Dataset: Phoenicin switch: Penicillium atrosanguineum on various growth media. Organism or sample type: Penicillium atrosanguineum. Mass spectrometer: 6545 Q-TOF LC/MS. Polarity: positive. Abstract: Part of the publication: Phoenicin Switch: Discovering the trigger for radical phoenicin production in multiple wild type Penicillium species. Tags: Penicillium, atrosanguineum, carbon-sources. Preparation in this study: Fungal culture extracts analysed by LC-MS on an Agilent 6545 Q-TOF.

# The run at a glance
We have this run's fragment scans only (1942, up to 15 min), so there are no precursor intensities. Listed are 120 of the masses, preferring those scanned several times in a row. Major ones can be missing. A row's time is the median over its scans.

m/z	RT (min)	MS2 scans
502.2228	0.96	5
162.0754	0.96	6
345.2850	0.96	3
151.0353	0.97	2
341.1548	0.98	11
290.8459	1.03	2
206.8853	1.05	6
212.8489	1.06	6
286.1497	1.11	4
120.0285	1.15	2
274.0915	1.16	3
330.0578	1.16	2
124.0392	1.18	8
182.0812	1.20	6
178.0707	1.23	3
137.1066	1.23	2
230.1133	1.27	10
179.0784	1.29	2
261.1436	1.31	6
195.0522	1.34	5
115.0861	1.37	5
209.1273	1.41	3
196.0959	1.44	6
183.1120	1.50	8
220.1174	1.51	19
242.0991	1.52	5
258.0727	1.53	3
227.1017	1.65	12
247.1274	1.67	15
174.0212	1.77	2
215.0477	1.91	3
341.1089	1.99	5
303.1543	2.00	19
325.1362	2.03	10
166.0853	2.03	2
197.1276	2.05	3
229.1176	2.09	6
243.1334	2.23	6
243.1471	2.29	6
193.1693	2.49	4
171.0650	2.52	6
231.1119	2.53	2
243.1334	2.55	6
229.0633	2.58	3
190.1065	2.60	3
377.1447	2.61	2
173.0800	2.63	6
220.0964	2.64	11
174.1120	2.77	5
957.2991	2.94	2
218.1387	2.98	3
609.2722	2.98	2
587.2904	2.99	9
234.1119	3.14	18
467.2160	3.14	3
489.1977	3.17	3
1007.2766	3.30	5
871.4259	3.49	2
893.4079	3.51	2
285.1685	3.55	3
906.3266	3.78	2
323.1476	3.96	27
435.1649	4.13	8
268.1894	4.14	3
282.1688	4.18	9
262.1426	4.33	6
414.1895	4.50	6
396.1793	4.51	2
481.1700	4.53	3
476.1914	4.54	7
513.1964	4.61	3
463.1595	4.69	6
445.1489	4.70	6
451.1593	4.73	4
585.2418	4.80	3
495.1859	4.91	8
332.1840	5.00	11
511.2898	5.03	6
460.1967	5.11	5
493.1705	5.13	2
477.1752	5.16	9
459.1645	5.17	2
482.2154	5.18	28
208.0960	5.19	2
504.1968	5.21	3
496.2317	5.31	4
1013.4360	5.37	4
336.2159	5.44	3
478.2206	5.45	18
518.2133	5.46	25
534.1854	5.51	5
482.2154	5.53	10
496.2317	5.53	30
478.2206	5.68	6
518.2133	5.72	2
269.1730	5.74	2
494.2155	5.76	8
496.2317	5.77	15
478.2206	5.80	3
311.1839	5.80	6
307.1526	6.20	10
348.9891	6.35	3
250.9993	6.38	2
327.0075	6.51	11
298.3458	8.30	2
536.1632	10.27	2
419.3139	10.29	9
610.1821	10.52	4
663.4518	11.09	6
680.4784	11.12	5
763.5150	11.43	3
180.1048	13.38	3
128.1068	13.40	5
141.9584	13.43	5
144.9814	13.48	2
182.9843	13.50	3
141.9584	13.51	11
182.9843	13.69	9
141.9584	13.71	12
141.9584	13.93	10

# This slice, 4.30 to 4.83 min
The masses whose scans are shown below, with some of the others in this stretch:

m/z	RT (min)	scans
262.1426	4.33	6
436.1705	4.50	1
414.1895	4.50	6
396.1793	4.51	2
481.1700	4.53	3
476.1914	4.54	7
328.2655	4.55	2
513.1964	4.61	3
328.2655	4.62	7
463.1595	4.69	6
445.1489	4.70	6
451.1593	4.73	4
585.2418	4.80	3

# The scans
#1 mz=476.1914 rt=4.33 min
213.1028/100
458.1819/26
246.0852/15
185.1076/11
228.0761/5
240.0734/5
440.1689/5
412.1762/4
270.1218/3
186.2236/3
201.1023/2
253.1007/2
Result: Level 3: related to the [M+H]+ ion of Scequinadoline I, CC(C)C1(O)NC(=O)C(CC2(O)c3ccccc3N3C(=O)C(C)(C)NC32)n2c1nc1ccccc1c2=O, with -C2H4 (-28.0313 Da). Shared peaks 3, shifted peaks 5. Likely C25H25N5O5, observed as [M+H]+. The link is tentative.
Assigned peaks:
- 185.1076: C12H13N2+
- 201.1023: C12H13N2O+
- 213.1028: C13H13N2O+
- 228.0761: C12H10N3O2+
- 240.0734: C8H10N5O4+
- 458.1819: C25H24N5O4+ (H2O lost)

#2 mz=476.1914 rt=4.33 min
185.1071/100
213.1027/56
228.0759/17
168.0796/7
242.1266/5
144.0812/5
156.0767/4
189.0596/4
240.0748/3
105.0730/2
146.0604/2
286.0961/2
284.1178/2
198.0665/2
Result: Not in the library, but it fragments like Scequinadoline I (CC(C)C1(O)NC(=O)C(CC2(O)c3ccccc3N3C(=O)C(C)(C)NC32)n2c1nc1ccccc1c2=O) offset by -28.0313 = -C2H4. 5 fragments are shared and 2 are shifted. Formula C25H25N5O5, [M+H]+. The scaffold is a hypothesis.
Assigned peaks:
- 144.0812: C10H10N+
- 185.1071: C12H13N2+
- 213.1027: C13H13N2O+
- 228.0759: C12H10N3O2+

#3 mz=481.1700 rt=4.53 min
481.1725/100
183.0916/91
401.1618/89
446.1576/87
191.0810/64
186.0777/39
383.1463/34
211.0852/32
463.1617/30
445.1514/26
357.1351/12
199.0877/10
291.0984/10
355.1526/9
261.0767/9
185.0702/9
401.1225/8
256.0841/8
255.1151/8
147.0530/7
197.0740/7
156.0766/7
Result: Likely formula C24H24N4O7 ([M+H]+, ion C24H25N4O7+).
Assigned peaks:
- 156.0766: C6H10N3O2+
- 183.0916: C12H11N2+
- 185.0702: C11H9N2O+
- 186.0777: C11H10N2O+•
- 191.0810: C10H11N2O2+
- 261.0767: C15H9N4O+
- 357.1351: C21H17N4O2+ (C3H8O5 lost)
- 383.1463: C20H21N3O5+•
- 401.1618: C23H21N4O3+ (CH4O4 lost)
- 445.1514: C24H21N4O5+ (2 H2O lost)
- 446.1576: C24H22N4O5+•
- 463.1617: C24H23N4O6+ (H2O lost)
- 481.1725: precursor
Candidates for C24H24N4O7 [M+H]+, with the chance of each:
- CC(O)c1nc2ccccc2c(=O)n1C(CC1(O)c2ccccc2N2C(=O)C(C)N(O)C21)C(=O)O (in silico) (0.10)
- other (0.90)

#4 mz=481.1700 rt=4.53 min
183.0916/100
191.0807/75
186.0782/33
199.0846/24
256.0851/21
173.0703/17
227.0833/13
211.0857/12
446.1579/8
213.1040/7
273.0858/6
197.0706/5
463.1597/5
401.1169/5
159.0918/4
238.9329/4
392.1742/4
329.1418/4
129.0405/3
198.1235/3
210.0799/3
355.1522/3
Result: Likely formula C24H24N4O7 ([M+H]+, ion C24H25N4O7+). Likely class: Carboxylic acids and derivatives.
Assigned peaks:
- 159.0918: C10H11N2+
- 173.0703: C10H9N2O+
- 183.0916: C12H11N2+
- 186.0782: C11H10N2O+•
- 191.0807: C10H11N2O2+
- 197.0706: C12H9N2O+
- 199.0846: C9H13NO4+•
- 211.0857: C13H11N2O+
- 256.0851: C14H12N2O3+•
- 273.0858: C14H13N2O4+
- 463.1597: C24H23N4O6+ (H2O lost)

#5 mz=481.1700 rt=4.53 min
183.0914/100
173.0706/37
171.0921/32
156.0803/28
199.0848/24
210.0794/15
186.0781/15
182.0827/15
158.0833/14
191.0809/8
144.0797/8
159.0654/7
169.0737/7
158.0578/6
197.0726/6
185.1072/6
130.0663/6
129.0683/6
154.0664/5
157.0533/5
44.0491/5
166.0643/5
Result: Probably not a sample metabolite as such: calcium adduct ion, CaC14H36N3O10Cl+.

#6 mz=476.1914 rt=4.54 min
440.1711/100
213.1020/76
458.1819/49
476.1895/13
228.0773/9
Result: Likely formula C25H25N5O5 ([M+H]+, ion C25H26N5O5+). Likely class: Diazanaphthalenes.
Assigned peaks:
- 213.1020: C13H13N2O+
- 228.0773: C12H10N3O2+
- 440.1711: C25H22N5O3+ (2 H2O lost)
- 458.1819: C25H24N5O4+ (H2O lost)
- 476.1895: precursor
Candidates for C25H25N5O5 [M+H]+, with the chance of each:
- CC1(C)NC2N(C1=O)c1ccccc1C2(O)CC1C(=O)NC(C)(O)c2nc3ccccc3c(=O)n21 (in silico) (0.19)
- other (0.81)

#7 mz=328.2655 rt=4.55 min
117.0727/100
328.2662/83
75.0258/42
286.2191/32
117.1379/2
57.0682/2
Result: Neutral losses: C3H6 to 286.2191. Candidate ion formulas, none certain: C19H38NOS+ 0.31.

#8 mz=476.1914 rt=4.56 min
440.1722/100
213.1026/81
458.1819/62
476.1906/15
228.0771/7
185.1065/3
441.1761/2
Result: Likely formula C25H25N5O5 ([M+H]+, ion C25H26N5O5+). Likely class: Diazanaphthalenes.
Assigned peaks:
- 213.1026: C13H13N2O+
- 228.0771: C12H10N3O2+
- 440.1722: C25H22N5O3+ (2 H2O lost)
- 458.1819: C25H24N5O4+ (H2O lost)
- 476.1906: precursor
Candidates for C25H25N5O5 [M+H]+, with the chance of each:
- CC1(C)NC2N(C1=O)c1ccccc1C2(O)CC1C(=O)NC(C)(O)c2nc3ccccc3c(=O)n21 (in silico) (0.19)
- other (0.81)

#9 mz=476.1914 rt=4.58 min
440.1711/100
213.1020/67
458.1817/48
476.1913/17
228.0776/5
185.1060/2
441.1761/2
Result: Likely formula C25H25N5O5 ([M+H]+, ion C25H26N5O5+). Likely class: Diazanaphthalenes.
Assigned peaks:
- 213.1020: C13H13N2O+
- 440.1711: C25H22N5O3+ (2 H2O lost)
- 458.1817: C25H24N5O4+ (H2O lost)
- 476.1913: precursor
Candidates for C25H25N5O5 [M+H]+, with the chance of each:
- CC1(C)NC2N(C1=O)c1ccccc1C2(O)CC1C(=O)NC(C)(O)c2nc3ccccc3c(=O)n21 (in silico) (0.19)
- other (0.81)

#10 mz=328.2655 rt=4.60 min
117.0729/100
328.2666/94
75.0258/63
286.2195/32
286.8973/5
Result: Neutral losses: C3H6 to 286.2195. Candidate ion formulas, none certain: C19H38NOS+ 0.35.

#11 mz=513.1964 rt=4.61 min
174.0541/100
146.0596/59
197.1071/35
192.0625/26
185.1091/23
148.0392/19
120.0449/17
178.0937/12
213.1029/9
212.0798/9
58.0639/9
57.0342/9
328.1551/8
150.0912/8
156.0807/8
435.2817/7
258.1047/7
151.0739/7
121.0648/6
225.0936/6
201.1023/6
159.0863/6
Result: By mass alone: 156.0807 C11H10N+, 150.0912 C9H12NO+, 146.0596 C9H8NO+, 121.0648 C8H9O+.

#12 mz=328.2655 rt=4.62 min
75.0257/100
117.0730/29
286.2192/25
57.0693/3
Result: Neutral losses: C3H6 to 286.2192. Candidate ion formulas, none certain: C19H38NOS+ 0.30.

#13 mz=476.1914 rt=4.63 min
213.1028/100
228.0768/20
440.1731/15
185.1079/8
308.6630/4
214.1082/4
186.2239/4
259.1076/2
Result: Likely formula C25H25N5O5 ([M+H]+, ion C25H26N5O5+). Likely class: Diazanaphthalenes.
Assigned peaks:
- 185.1079: C12H13N2+
- 213.1028: C13H13N2O+
- 228.0768: C12H10N3O2+

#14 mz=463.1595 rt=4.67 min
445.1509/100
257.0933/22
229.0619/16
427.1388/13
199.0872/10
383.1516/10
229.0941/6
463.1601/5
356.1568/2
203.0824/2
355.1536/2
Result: Likely formula C24H22N4O6 ([M+H]+, ion C24H23N4O6+).
Assigned peaks:
- 199.0872: C12H11N2O+
- 427.1388: C24H19N4O4+ (2 H2O lost)
- 445.1509: C24H21N4O5+ (H2O lost)
- 463.1601: precursor

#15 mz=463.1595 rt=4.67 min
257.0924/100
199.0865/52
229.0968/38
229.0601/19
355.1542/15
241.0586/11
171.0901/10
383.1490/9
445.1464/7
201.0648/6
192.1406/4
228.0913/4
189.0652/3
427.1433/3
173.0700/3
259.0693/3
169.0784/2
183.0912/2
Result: Likely formula C24H22N4O6 ([M+H]+, ion C24H23N4O6+).
Assigned peaks:
- 199.0865: C12H11N2O+
- 201.0648: C11H9N2O2+
- 229.0601: C12H9N2O3+
- 229.0968: C13H13N2O2+
- 241.0586: C10H11NO6+•
- 257.0924: C14H13N2O3+
Candidates for C24H22N4O6 [M+H]+, with the chance of each:
- CC(=O)c1nc2ccccc2c(=O)n1C(CC1(O)c2ccccc2N2C(=O)C(C)NC21)C(=O)O (in silico) (0.11)
- CC1NC2N(C1=O)c1ccccc1C21CC(n2c(C(O)CO)nc3ccccc3c2=O)C(=O)O1 (in silico) (0.06)
- other (0.83)

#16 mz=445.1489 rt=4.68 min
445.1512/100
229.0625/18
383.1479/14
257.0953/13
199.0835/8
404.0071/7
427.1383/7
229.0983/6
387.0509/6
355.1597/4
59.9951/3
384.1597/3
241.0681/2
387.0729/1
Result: The ion is C24H21N4O5+.

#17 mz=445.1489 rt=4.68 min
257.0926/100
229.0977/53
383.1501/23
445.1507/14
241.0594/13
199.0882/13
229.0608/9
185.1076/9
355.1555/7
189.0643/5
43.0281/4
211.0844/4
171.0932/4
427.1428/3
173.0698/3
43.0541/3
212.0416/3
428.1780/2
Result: The ion is C24H21N4O5+.
Assigned peaks:
- 185.1076: C12H13N2+
- 229.0608: C12H9N2O3+
- 229.0977: C13H13N2O2+
- 257.0926: C14H13N2O3+ (C10H8N2O2 lost)
- 355.1555: C22H19N4O+ (C2H2O4 lost)
- 383.1501: C23H19N4O2+ (CH2O3 lost)
- 445.1507: precursor

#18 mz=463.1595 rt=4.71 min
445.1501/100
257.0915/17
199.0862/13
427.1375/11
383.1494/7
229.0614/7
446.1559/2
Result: Likely formula C24H22N4O6 ([M+H]+, ion C24H23N4O6+).
Assigned peaks:
- 199.0862: C12H11N2O+
- 229.0614: C12H9N2O3+
- 257.0915: C14H13N2O3+
- 445.1501: C24H21N4O5+ (H2O lost)

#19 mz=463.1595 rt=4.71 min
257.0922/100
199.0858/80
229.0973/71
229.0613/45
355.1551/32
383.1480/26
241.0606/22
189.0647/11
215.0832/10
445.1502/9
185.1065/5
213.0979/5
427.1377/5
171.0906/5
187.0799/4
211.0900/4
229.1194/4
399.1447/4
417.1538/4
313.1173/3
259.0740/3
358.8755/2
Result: Likely formula C24H22N4O6 ([M+H]+, ion C24H23N4O6+).
Assigned peaks:
- 171.0906: C11H11N2+
- 185.1065: C12H13N2+
- 199.0858: C12H11N2O+
- 213.0979: C8H13N4O3+
- 229.0613: C12H9N2O3+
- 229.0973: C13H13N2O2+
- 241.0606: C13H9N2O3+
- 257.0922: C14H13N2O3+
- 355.1551: C22H19N4O+ (C2H4O5 lost)
- 399.1447: C23H19N4O3+ (CH2O2 + H2O lost)
- 445.1502: C24H21N4O5+ (H2O lost)
Candidates for C24H22N4O6 [M+H]+, with the chance of each:
- CC(=O)c1nc2ccccc2c(=O)n1C(CC1(O)c2ccccc2N2C(=O)C(C)NC21)C(=O)O (in silico) (0.11)
- CC1NC2N(C1=O)c1ccccc1C21CC(n2c(C(O)CO)nc3ccccc3c2=O)C(=O)O1 (in silico) (0.06)
- other (0.83)

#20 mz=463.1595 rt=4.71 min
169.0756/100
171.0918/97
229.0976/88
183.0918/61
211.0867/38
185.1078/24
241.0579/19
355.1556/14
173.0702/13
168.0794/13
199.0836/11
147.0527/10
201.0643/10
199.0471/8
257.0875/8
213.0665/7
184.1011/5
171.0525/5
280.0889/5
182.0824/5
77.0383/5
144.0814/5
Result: Likely formula C24H22N4O6 ([M+H]+, ion C24H23N4O6+).
Assigned peaks:
- 77.0383: C6H5+
- 144.0814: C10H10N+
- 169.0756: C11H9N2+
- 171.0918: C11H11N2+
- 173.0702: C10H9N2O+
- 183.0918: C12H11N2+
- 185.1078: C12H13N2+
- 199.0836: C9H13NO4+•
- 211.0867: C13H11N2O+
- 213.0665: C12H9N2O2+
- 229.0976: C13H13N2O2+
- 241.0579: C10H11NO6+•
- 257.0875: C9H13N4O5+
- 355.1556: C22H19N4O+ (C2H4O5 lost)

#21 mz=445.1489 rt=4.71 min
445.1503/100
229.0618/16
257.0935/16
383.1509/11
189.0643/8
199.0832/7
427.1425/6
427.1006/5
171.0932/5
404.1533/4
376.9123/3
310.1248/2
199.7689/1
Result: Best ion formula, uncertain: C24H21N4O5+. A better scan would help confirm this.

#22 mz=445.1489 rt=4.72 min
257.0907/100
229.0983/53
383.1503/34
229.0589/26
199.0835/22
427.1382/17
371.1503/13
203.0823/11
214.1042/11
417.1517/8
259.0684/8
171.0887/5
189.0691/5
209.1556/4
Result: The ion is C24H21N4O5+.

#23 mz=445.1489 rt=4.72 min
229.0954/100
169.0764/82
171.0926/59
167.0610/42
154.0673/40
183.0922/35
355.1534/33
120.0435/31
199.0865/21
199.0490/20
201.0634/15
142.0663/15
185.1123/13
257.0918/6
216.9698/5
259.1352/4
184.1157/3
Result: Likely formula C24H20N4O5 ([M+H]+, ion C24H21N4O5+).

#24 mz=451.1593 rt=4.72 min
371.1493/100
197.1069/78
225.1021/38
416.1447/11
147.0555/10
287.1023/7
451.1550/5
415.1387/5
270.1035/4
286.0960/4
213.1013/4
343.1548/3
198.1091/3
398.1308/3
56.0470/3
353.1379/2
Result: [M+H]+ of C23H22N4O6; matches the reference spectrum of CC1(C)C(=O)N2c3ccccc3C(O)(CC(C(=O)O)n3cnc4ccccc4c3=O)C2N1O. Class: Organoheterocyclic compounds / Diazanaphthalenes.
Assigned peaks:
- 147.0555: C8H7N2O+ from *n1cnc2ccccc2c1=O
- 197.1069: C13H13N2+
- 213.1013: C13H13N2O+
- 225.1021: C14H13N2O+
- 287.1023: C15H15N2O4+ (C8H8N2O2 lost)
- 353.1379: C21H21O5+ (C2H2N4O lost)
- 415.1387: C23H19N4O4+ (2 H2O lost)

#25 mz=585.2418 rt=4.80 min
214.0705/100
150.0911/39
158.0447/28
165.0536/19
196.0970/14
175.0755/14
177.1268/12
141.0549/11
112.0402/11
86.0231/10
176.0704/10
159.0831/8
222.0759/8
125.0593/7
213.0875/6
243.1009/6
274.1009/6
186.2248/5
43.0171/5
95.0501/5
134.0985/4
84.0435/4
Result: By mass alone: 158.0447 C6H8NO4+, 150.0911 C9H12NO+, 141.0549 C7H9O3+, 125.0593 C7H9O2+, 86.0231 C3H4NO2+.

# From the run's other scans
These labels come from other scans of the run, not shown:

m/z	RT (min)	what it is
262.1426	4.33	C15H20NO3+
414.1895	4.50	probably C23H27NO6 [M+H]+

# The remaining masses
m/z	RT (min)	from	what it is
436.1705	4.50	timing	probably [M+Na]+ of the molecule that gives 414.1895 (C23H27NO6)
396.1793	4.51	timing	probably [M+H-H2O]+ of the molecule that gives 414.1895 (C23H27NO6)
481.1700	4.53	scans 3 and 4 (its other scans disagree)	probably C24H24N4O7 [M+H]+
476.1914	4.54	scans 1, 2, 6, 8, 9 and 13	probably C25H25N5O5 [M+H]+
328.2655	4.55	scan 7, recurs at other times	unassigned (perhaps background, or a peak's tail)
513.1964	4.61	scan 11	unassigned
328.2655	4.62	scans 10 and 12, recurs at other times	unassigned (perhaps background, or a peak's tail)
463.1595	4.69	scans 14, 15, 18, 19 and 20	probably C24H22N4O6 [M+H]+
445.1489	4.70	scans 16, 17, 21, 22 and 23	probably C24H20N4O5 [M+H]+
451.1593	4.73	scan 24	putatively CC1(C)C(=O)N2c3ccccc3C(O)(CC(C(=O)O)n3cnc4ccccc4c3=O)C2N1O, C23H22N4O6 [M+H]+
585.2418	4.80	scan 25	unassigned

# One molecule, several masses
- At 4.50 min, 3 masses probably come from one molecule, C23H27NO6: 414.1895 [M+H]+, 436.1705 [M+Na]+ and 396.1793 [M+H-H2O]+.